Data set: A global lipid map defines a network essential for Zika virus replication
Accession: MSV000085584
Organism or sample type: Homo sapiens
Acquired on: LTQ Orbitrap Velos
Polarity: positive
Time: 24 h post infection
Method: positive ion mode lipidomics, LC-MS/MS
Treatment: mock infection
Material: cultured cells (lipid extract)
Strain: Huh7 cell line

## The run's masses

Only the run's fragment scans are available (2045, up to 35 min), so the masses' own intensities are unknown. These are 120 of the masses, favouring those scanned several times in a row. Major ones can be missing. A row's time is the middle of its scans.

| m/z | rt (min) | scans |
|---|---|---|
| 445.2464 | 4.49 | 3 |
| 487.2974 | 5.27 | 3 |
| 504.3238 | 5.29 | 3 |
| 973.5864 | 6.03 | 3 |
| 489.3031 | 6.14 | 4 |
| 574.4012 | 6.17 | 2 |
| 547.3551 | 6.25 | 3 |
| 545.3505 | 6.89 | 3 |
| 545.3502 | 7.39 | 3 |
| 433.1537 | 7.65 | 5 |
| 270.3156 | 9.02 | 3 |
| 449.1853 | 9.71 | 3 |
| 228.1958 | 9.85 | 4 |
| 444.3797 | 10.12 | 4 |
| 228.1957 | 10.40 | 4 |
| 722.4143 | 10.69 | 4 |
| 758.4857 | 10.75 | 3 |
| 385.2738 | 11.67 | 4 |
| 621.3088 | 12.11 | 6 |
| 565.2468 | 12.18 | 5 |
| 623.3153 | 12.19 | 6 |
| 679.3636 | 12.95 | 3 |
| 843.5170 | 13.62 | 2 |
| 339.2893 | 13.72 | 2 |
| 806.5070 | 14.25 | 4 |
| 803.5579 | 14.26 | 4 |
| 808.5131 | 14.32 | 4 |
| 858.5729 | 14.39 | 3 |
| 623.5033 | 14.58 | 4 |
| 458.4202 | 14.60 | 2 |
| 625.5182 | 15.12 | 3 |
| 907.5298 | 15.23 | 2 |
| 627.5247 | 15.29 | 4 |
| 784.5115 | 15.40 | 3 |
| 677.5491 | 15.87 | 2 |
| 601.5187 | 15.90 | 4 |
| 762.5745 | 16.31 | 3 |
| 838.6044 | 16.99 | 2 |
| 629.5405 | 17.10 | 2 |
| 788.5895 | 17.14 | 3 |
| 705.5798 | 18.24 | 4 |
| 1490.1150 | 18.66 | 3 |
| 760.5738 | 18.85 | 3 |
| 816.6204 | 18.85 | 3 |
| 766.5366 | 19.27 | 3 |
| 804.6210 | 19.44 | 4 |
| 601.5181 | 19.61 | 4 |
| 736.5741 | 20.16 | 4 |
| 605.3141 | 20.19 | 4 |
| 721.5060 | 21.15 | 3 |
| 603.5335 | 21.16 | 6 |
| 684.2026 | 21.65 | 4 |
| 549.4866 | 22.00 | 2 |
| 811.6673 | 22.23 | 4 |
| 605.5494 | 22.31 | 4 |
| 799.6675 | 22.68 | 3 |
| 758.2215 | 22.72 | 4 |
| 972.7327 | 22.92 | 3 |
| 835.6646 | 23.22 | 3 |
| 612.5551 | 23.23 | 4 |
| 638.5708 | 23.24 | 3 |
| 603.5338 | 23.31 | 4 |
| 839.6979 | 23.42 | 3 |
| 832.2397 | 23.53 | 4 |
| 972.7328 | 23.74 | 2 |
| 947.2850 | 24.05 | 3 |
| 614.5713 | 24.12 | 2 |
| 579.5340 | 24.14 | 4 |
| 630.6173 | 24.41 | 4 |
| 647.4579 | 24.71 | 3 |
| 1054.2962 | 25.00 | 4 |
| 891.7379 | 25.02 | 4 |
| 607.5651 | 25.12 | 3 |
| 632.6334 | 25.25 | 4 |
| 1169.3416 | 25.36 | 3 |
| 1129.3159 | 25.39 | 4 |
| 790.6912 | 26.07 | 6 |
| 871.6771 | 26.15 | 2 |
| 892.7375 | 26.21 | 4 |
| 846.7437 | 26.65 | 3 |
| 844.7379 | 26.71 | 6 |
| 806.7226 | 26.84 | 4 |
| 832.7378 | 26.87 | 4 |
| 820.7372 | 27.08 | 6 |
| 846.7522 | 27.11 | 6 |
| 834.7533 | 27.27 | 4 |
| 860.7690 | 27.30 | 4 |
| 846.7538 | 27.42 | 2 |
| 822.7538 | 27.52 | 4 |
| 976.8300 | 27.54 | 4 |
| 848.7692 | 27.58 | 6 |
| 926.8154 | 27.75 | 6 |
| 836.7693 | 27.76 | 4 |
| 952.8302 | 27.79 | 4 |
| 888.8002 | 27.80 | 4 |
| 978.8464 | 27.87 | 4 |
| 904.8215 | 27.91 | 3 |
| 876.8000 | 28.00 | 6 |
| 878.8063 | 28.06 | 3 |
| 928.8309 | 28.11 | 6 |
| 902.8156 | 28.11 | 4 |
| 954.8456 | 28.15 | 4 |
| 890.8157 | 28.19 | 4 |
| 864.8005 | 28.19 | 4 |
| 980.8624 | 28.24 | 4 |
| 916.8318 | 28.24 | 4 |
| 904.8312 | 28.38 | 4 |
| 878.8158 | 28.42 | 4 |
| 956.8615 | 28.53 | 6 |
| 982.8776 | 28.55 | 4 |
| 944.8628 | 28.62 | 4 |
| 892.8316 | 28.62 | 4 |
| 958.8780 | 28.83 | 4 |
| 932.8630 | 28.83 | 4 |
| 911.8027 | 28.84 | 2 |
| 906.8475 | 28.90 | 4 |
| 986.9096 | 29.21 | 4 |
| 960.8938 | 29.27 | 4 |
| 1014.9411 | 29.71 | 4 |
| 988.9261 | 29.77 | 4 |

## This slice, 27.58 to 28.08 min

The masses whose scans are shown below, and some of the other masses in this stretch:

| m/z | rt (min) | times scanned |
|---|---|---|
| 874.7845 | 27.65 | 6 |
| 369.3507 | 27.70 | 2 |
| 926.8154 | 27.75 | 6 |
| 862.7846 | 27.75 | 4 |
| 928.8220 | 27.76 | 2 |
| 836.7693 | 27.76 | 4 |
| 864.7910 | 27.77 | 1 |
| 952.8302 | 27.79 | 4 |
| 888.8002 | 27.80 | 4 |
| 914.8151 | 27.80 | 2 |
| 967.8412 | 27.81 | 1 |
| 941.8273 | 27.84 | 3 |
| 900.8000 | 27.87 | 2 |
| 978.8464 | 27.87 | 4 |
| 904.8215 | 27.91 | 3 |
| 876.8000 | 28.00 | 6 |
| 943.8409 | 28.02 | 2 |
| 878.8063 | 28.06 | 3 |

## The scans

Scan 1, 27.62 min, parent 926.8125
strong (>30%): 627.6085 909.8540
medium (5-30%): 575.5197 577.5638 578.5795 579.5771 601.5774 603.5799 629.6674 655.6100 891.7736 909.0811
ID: The ion is C59H108NO6+. A better scan would help confirm this.

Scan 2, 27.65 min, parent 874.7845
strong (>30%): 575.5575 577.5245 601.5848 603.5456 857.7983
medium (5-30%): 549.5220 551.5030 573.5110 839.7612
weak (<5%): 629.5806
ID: Best ion formula, uncertain: C55H104NO6+.

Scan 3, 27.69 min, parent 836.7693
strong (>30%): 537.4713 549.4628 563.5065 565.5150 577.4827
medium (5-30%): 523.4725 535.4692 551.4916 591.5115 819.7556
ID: The ion is C52H102NO6+.

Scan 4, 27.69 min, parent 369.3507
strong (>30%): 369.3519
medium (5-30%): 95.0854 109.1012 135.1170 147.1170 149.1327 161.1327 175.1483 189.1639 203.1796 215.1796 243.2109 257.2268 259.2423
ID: The ion is C27H45+. Estimated probability 1.00. Likely class: Steroids and steroid derivatives.
Peak assignments: m/z 369.3519 C27H45+ precursor; m/z 259.2423 C19H31+; m/z 257.2268 C19H29+; m/z 243.2109 C18H27+; m/z 215.1796 C16H23+; m/z 203.1796 C15H23+; m/z 189.1639 C14H21+; m/z 175.1483 C13H19+; m/z 161.1327 C12H17+; m/z 149.1327 C11H17+; m/z 147.1170 C11H15+; m/z 135.1170 C10H15+; m/z 109.1012 C8H13+; m/z 95.0854 C7H11+

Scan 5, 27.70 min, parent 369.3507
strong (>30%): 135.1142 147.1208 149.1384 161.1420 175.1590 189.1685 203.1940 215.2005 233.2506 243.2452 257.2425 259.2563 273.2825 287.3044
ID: The ion is C27H45+. A better scan would help confirm this. Much of the strong signal is not assigned to this ion.

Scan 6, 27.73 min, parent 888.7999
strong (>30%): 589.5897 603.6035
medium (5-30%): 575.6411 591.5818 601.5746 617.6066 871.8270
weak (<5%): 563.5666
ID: The ion is C56H106NO6+. A better scan would help confirm this.

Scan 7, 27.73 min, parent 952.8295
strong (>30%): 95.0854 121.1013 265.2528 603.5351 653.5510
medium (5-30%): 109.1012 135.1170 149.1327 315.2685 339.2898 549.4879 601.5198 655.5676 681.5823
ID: [M+NH4]+ of TG 58:6, C61H106O6 (rule-based lipid annotation). Only the total of carbons and double bonds is known.
Peak assignments: m/z 681.5823 C45H77O4+; m/z 655.5676 C43H75O4+; m/z 653.5510 C43H73O4+; m/z 603.5351 C39H71O4+; m/z 601.5198 C39H69O4+; m/z 549.4879 C35H65O4+; m/z 339.2898 C21H39O3+; m/z 315.2685 C22H35O+; m/z 265.2528 C18H33O+; m/z 149.1327 C11H17+; m/z 135.1170 C10H15+; m/z 121.1013 C9H13+; m/z 109.1012 C8H13+; m/z 95.0854 C7H11+

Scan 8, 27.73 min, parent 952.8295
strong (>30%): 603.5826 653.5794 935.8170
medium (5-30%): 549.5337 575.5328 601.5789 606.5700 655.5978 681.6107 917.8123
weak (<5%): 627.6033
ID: Best ion formula, uncertain: C61H110NO6+.

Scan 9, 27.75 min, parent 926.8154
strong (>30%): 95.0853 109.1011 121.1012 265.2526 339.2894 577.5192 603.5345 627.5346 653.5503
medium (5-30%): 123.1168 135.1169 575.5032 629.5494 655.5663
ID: Level 3: TG 56:5 | C59H104O6 | [M+NH4]+.
Peak assignments: m/z 655.5663 C43H75O4+; m/z 653.5503 C43H73O4+; m/z 629.5494 C41H73O4+; m/z 627.5346 C41H71O4+; m/z 603.5345 C39H71O4+; m/z 577.5192 C37H69O4+; m/z 575.5032 C37H67O4+; m/z 339.2894 C21H39O3+; m/z 265.2526 C18H33O+; m/z 135.1169 C10H15+; m/z 123.1168 C9H15+; m/z 121.1012 C9H13+; m/z 109.1011 C8H13+; m/z 95.0853 C7H11+

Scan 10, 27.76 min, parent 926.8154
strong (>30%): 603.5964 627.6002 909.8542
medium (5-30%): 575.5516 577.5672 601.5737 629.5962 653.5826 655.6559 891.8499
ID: Best ion formula, uncertain: C59H108NO6+.

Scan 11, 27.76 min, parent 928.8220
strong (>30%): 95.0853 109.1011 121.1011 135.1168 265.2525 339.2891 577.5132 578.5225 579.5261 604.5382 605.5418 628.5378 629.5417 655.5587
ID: Best ion formula, uncertain: C59H108NO6+. The selected precursor is its M+2 isotope peak.

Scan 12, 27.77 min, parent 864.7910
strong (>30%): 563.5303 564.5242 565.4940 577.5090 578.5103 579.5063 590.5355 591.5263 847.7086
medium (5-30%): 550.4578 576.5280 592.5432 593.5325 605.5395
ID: The ion is C54H104NO6+. The selected precursor is its M+2 isotope peak.

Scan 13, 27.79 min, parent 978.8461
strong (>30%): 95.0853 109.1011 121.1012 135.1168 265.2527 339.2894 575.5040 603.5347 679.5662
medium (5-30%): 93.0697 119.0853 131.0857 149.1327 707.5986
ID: Lipid: TG 60:7 (C63H108O6, [M+NH4]+).
Peak assignments: m/z 707.5986 C47H79O4+; m/z 679.5662 C45H75O4+; m/z 603.5347 C39H71O4+; m/z 575.5040 C37H67O4+; m/z 339.2894 C21H39O3+; m/z 265.2527 C18H33O+; m/z 149.1327 C11H17+; m/z 135.1168 C10H15+; m/z 131.0857 C10H11+; m/z 121.1012 C9H13+; m/z 119.0853 C9H11+; m/z 109.1011 C8H13+; m/z 95.0853 C7H11+; m/z 93.0697 C7H9+

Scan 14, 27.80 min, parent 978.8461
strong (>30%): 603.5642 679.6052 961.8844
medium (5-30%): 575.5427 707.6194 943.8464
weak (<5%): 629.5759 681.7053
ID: The ion is C63H112NO6+.

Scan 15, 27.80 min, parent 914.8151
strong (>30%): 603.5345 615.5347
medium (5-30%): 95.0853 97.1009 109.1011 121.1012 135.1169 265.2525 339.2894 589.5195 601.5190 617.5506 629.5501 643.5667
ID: Lipid: TG 55:4 (C58H104O6, [M+NH4]+).
Peak assignments: m/z 643.5667 C42H75O4+; m/z 629.5501 C41H73O4+; m/z 617.5506 C40H73O4+; m/z 615.5347 C40H71O4+; m/z 603.5345 C39H71O4+; m/z 601.5190 C39H69O4+; m/z 589.5195 C38H69O4+; m/z 339.2894 C21H39O3+; m/z 265.2525 C18H33O+; m/z 135.1169 C10H15+; m/z 121.1012 C9H13+; m/z 109.1011 C8H13+; m/z 97.1009 C7H13+; m/z 95.0853 C7H11+

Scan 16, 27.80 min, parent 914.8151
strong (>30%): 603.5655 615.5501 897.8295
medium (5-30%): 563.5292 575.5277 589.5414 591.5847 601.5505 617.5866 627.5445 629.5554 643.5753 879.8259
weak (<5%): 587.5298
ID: The ion is C58H108NO6+. A better scan would help confirm this.

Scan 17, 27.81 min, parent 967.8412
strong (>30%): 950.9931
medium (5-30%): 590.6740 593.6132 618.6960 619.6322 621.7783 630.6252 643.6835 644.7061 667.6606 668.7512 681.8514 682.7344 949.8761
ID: The ion is C61H111N2O6+. This ion alone may not settle the call. Much of the strong signal is not assigned to this ion.

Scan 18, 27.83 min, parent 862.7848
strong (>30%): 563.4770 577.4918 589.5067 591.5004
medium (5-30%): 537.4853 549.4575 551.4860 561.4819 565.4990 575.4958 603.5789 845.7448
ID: The ion is C54H104NO6+. Much of the strong signal is not assigned to this ion.

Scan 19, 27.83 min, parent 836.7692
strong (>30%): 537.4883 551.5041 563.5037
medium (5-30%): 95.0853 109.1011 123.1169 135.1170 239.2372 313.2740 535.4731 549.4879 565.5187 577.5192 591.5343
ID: Level 3: TG 49:1 | C52H98O6 | [M+NH4]+. Sum composition; the individual chains are not resolved.
Peak assignments: m/z 591.5343 C38H71O4+; m/z 577.5192 C37H69O4+; m/z 565.5187 C36H69O4+; m/z 563.5037 C36H67O4+; m/z 551.5041 C35H67O4+; m/z 549.4879 C35H65O4+; m/z 537.4883 C34H65O4+; m/z 535.4731 C34H63O4+; m/z 313.2740 C19H37O3+; m/z 239.2372 C16H31O+; m/z 135.1170 C10H15+; m/z 123.1169 C9H15+; m/z 109.1011 C8H13+; m/z 95.0853 C7H11+

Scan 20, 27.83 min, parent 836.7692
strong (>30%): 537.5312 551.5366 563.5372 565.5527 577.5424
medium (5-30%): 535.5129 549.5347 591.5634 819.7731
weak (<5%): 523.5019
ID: Best ion formula, uncertain: C52H102NO6+.

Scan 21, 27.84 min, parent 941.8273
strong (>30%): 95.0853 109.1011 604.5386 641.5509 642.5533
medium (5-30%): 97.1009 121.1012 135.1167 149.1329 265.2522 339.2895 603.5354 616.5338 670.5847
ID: The ion is C59H109N2O6+. This ion alone may not settle the call. Estimated probability 0.92.
Peak assignments: m/z 641.5509 C42H73O4+; m/z 603.5354 C39H71O4+; m/z 339.2895 C21H39O3+; m/z 265.2522 C18H33O+; m/z 149.1329 C11H17+; m/z 135.1167 C10H15+; m/z 121.1012 C9H13+; m/z 109.1011 C8H13+; m/z 97.1009 C7H13+; m/z 95.0853 C7H11+

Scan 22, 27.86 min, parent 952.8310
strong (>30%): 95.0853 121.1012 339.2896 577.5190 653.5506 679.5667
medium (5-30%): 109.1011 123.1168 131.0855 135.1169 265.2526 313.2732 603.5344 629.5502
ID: [M+NH4]+ of TG 58:6, C61H106O6 (rule-based lipid annotation). Sum composition; the individual chains are not resolved.
Peak assignments: m/z 679.5667 C45H75O4+; m/z 653.5506 C43H73O4+; m/z 629.5502 C41H73O4+; m/z 603.5344 C39H71O4+; m/z 577.5190 C37H69O4+; m/z 339.2896 C21H39O3+; m/z 313.2732 C19H37O3+; m/z 265.2526 C18H33O+; m/z 135.1169 C10H15+; m/z 131.0855 C10H11+; m/z 123.1168 C9H15+; m/z 121.1012 C9H13+; m/z 109.1011 C8H13+; m/z 95.0853 C7H11+

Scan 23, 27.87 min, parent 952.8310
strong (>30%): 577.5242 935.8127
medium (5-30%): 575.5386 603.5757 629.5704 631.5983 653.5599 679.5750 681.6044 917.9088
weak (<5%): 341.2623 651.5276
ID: The ion is C61H110NO6+. Estimated probability 1.00. Likely class: Glycerolipids.
Peak assignments: m/z 681.6044 C42H81O6+; m/z 679.5750 C41H77NO6+•; m/z 629.5704 C38H77O6+; m/z 603.5757 C43H73N+•; m/z 577.5242 C40H67NO+•; m/z 575.5386 C38H71O3+

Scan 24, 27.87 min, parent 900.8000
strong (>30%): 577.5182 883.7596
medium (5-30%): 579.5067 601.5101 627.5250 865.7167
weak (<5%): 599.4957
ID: C57H106NO6+; most likely C57H102O6 as [M+NH4]+. No structure assigned. Estimated probability 1.00. Likely class: Glycerolipids.
Peak assignments: m/z 627.5250 C40H69NO4+•; m/z 577.5182 C37H69O4+

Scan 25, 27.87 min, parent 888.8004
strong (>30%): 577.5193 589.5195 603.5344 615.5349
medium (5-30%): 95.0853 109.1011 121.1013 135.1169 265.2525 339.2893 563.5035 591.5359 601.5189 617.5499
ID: triacylglycerol; TG 53:3; C56H102O6; [M+NH4]+.
Peak assignments: m/z 617.5499 C40H73O4+; m/z 615.5349 C40H71O4+; m/z 603.5344 C39H71O4+; m/z 601.5189 C39H69O4+; m/z 591.5359 C38H71O4+; m/z 589.5195 C38H69O4+; m/z 577.5193 C37H69O4+; m/z 563.5035 C36H67O4+; m/z 339.2893 C21H39O3+; m/z 265.2525 C18H33O+; m/z 135.1169 C10H15+; m/z 121.1013 C9H13+; m/z 109.1011 C8H13+; m/z 95.0853 C7H11+

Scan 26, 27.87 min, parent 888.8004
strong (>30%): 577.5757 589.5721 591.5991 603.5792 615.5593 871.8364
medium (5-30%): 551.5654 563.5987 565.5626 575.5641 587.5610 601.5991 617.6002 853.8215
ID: Best ion formula, uncertain: C56H106NO6+.

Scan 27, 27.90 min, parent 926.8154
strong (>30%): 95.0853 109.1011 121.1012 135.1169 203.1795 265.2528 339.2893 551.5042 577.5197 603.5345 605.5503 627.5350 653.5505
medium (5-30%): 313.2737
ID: [M+NH4]+ of TG 56:5, C59H104O6 (rule-based lipid annotation).
Peak assignments: m/z 653.5505 C43H73O4+; m/z 627.5350 C41H71O4+; m/z 605.5503 C39H73O4+; m/z 603.5345 C39H71O4+; m/z 577.5197 C37H69O4+; m/z 551.5042 C35H67O4+; m/z 339.2893 C21H39O3+; m/z 313.2737 C19H37O3+; m/z 265.2528 C18H33O+; m/z 203.1795 C15H23+; m/z 135.1169 C10H15+; m/z 121.1012 C9H13+; m/z 109.1011 C8H13+; m/z 95.0853 C7H11+

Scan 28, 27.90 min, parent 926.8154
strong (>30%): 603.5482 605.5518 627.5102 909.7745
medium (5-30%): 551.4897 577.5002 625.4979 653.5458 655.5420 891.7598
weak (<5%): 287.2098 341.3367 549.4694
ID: The ion is C59H108NO6+.

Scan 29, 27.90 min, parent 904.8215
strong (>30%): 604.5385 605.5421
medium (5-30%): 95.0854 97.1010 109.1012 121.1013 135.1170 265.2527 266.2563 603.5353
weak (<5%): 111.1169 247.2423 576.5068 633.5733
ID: Best ion formula, uncertain: C57H108NO6+. The selected precursor is its M+2 isotope peak.

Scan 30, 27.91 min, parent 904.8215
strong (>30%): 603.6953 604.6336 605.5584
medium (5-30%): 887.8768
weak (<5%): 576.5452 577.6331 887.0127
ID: Best ion formula, uncertain: C57H108NO6+. The selected precursor is its M+2 isotope peak.

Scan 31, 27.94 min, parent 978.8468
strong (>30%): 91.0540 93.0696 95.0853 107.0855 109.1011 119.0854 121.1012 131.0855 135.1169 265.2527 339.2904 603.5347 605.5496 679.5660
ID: triacylglycerol; TG 60:7; C63H108O6; [M+NH4]+. Only the total of carbons and double bonds is known.
Peak assignments: m/z 679.5660 C45H75O4+; m/z 605.5496 C39H73O4+; m/z 603.5347 C39H71O4+; m/z 339.2904 C21H39O3+; m/z 265.2527 C18H33O+; m/z 135.1169 C10H15+; m/z 131.0855 C10H11+; m/z 121.1012 C9H13+; m/z 119.0854 C9H11+; m/z 109.1011 C8H13+; m/z 107.0855 C8H11+; m/z 95.0853 C7H11+; m/z 93.0696 C7H9+; m/z 91.0540 C7H7+

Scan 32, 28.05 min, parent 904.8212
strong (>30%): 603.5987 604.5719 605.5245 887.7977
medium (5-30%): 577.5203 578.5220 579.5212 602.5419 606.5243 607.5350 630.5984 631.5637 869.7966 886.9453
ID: The ion is C57H108NO6+. The selected precursor is its M+2 isotope peak.

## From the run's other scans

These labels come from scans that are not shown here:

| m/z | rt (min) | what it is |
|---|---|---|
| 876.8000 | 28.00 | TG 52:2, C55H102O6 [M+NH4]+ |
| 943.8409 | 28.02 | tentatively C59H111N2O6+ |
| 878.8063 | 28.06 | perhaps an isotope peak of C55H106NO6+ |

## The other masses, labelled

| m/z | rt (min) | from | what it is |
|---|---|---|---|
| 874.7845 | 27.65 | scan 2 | tentatively C55H104NO6+ |
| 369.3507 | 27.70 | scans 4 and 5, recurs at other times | C27H45+ (perhaps background, or a peak's tail) |
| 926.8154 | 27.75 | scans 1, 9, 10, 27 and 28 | TG 56:5, C59H104O6 [M+NH4]+ |
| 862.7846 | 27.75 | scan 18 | probably C54H104NO6+ (the spectrum may be mixed) |
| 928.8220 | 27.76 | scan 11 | perhaps an isotope peak of C59H108NO6+ |
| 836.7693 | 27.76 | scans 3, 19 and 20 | TG 49:1, C52H98O6 [M+NH4]+ |
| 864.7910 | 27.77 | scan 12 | perhaps an isotope peak of C54H104NO6+ |
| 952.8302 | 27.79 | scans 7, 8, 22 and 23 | TG 58:6, C61H106O6 [M+NH4]+ |
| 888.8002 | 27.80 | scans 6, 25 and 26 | TG 53:3, C56H102O6 [M+NH4]+ |
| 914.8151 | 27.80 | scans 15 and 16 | TG 55:4, C58H104O6 [M+NH4]+ |
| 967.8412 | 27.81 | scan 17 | probably C61H111N2O6+ (the spectrum may be mixed) |
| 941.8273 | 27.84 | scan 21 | probably C59H109N2O6+ |
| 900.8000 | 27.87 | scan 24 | probably C57H102O6 [M+NH4]+ |
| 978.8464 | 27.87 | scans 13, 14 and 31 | TG 60:7, C63H108O6 [M+NH4]+ |
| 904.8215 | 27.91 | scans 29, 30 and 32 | perhaps an isotope peak of C57H108NO6+ |